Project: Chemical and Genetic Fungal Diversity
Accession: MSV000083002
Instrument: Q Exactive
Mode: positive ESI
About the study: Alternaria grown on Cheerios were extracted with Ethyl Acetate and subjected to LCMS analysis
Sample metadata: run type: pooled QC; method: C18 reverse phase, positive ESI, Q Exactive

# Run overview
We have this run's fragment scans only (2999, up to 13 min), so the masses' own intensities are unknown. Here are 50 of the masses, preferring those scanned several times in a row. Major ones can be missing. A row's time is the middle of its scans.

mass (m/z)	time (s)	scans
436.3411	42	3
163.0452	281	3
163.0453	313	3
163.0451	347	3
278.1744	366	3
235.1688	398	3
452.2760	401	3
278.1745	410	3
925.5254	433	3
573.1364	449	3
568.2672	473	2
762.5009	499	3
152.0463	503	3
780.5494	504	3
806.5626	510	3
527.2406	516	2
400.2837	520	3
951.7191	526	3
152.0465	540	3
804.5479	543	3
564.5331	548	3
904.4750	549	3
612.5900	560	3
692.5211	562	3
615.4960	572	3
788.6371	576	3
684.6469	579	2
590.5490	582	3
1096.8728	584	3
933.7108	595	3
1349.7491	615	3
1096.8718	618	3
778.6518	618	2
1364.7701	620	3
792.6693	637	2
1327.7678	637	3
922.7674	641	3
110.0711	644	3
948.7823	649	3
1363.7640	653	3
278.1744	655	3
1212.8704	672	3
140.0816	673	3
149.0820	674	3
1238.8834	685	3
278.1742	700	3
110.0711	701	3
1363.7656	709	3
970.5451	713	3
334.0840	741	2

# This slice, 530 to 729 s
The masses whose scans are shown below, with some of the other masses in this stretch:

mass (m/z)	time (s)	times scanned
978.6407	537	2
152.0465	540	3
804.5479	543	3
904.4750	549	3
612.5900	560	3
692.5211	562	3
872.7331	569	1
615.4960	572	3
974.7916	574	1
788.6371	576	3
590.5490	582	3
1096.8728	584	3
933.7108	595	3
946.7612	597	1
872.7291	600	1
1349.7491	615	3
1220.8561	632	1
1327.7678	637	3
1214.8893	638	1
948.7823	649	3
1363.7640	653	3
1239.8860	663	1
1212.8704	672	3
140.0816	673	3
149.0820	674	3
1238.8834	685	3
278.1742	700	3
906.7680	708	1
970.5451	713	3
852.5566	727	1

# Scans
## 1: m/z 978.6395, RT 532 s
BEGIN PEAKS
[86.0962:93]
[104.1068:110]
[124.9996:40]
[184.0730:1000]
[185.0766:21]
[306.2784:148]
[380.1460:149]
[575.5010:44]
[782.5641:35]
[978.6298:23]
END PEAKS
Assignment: Small ions: 104.1068 C5H14NO+, 86.0962 C5H12N+.

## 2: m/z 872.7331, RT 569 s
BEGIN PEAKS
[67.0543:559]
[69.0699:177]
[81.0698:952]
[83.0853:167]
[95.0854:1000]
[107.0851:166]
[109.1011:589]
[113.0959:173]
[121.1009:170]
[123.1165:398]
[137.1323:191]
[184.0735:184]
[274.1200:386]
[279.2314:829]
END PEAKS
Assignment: Small ions: 137.1323 C10H17+, 123.1165 C9H15+, 121.1009 C9H13+, 113.0959 C7H13O+, 109.1011 C8H13+, 107.0851 C8H11+, 95.0854 C7H11+, 83.0853 C6H11+, 81.0698 C6H9+, 69.0699 C5H9+, 67.0543 C5H7+.

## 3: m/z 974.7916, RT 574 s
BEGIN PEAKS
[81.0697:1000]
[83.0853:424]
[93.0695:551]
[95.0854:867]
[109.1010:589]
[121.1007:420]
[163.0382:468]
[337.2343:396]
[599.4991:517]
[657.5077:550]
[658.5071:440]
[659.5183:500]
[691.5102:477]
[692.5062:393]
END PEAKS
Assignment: Small ions: 121.1007 C9H13+, 109.1010 C8H13+, 95.0854 C7H11+, 93.0695 C7H9+, 83.0853 C6H11+, 81.0697 C6H9+.

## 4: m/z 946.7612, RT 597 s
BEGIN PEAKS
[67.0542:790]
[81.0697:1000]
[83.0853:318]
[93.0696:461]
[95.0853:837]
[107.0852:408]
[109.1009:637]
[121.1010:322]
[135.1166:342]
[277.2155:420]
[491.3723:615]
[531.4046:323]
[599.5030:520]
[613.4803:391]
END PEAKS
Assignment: Small ions: 135.1166 C10H15+, 121.1010 C9H13+, 109.1009 C8H13+, 107.0852 C8H11+, 95.0853 C7H11+, 93.0696 C7H9+, 83.0853 C6H11+, 81.0697 C6H9+, 67.0542 C5H7+.

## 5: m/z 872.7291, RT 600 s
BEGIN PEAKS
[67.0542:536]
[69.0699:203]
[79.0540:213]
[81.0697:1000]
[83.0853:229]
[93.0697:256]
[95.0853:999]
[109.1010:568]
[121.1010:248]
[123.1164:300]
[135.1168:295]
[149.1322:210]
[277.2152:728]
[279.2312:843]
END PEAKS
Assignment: Small ions: 149.1322 C11H17+, 135.1168 C10H15+, 123.1164 C9H15+, 121.1010 C9H13+, 109.1010 C8H13+, 95.0853 C7H11+, 93.0697 C7H9+, 83.0853 C6H11+, 81.0697 C6H9+, 79.0540 C6H7+, 69.0699 C5H9+, 67.0542 C5H7+.

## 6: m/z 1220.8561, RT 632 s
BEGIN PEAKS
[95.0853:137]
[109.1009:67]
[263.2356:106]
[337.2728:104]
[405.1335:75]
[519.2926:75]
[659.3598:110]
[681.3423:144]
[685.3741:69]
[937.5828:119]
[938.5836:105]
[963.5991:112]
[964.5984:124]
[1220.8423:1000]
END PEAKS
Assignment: Tentative composition C62H114N11O13+. Confidence 0.55.
Peak assignments:
- 95.0853 C7H11+
- 109.1009 C8H13+
- 263.2356 C18H31O+
- 337.2728 C21H37O3+
- 937.5828 C47H81N6O13+
- 963.5991 C49H83N6O13+
- 964.5984 C48H82N7O13+
- 1220.8423 precursor

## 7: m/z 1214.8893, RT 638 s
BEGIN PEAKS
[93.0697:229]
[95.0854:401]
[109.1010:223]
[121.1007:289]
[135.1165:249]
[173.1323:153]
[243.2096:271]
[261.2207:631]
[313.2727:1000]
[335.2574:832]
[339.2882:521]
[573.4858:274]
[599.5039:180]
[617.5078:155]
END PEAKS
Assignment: Small ions: 173.1323 C13H17+, 135.1165 C10H15+, 121.1007 C9H13+, 109.1010 C8H13+, 95.0854 C7H11+, 93.0697 C7H9+.

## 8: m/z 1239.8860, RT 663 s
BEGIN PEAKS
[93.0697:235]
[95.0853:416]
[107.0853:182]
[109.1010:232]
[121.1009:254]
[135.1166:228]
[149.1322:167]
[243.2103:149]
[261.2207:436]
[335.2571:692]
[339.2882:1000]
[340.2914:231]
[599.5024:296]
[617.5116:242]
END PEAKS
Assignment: Small ions: 149.1322 C11H17+, 135.1166 C10H15+, 121.1009 C9H13+, 109.1010 C8H13+, 107.0853 C8H11+, 95.0853 C7H11+, 93.0697 C7H9+.

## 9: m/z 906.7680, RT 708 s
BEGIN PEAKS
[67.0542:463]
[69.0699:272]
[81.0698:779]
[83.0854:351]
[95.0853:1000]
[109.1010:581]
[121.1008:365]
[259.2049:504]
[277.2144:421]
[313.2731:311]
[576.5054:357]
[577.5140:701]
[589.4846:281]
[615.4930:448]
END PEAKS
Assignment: Tentative composition C55H104NO8+.
Peak assignments:
- 67.0542 C5H7+
- 69.0699 C5H9+
- 81.0698 C6H9+
- 83.0854 C6H11+
- 95.0853 C7H11+
- 109.1010 C8H13+
- 121.1008 C9H13+
- 259.2049 C18H27O+
- 313.2731 C19H37O3+

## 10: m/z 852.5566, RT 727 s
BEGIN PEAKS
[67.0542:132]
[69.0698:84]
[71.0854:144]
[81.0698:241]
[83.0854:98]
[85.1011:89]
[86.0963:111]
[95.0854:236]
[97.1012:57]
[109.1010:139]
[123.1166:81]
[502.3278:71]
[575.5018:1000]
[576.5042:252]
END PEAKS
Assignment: Tentative composition C43H83NO13P+. Confidence 0.88. Class: Glycerophospholipids.
Peak assignments:
- 67.0542 C5H7+
- 69.0698 C5H9+
- 71.0854 C5H11+
- 81.0698 C6H9+
- 83.0854 C6H11+
- 85.1011 C6H13+
- 95.0854 C7H11+
- 97.1012 C7H13+
- 109.1010 C8H13+
- 123.1166 C9H15+
- 502.3278 C26H49NO6P+
- 575.5018 C37H67O4+

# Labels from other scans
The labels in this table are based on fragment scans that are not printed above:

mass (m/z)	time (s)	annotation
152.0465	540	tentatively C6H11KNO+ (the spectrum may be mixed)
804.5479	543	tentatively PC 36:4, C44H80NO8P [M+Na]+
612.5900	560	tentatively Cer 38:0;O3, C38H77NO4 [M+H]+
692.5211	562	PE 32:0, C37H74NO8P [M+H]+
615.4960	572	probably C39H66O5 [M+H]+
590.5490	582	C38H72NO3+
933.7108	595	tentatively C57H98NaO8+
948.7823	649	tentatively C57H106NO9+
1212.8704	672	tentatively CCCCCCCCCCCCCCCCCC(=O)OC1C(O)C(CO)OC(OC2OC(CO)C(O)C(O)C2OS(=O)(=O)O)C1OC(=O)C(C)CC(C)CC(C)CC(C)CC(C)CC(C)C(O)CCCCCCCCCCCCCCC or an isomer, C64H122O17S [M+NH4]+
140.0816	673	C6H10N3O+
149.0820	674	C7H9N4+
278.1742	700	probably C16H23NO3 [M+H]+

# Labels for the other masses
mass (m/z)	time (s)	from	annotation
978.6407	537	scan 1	unknown
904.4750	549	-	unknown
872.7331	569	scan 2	unknown
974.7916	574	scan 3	unknown
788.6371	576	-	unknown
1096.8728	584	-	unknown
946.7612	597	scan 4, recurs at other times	unknown (perhaps background, or a peak's tail)
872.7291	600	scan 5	unknown
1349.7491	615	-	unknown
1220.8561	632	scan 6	tentatively C62H114N11O13+
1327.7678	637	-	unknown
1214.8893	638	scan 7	unknown
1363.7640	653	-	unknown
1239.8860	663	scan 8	unknown
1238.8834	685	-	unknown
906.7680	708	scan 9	tentatively C55H104NO8+
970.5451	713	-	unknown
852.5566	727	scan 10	tentatively C43H83NO13P+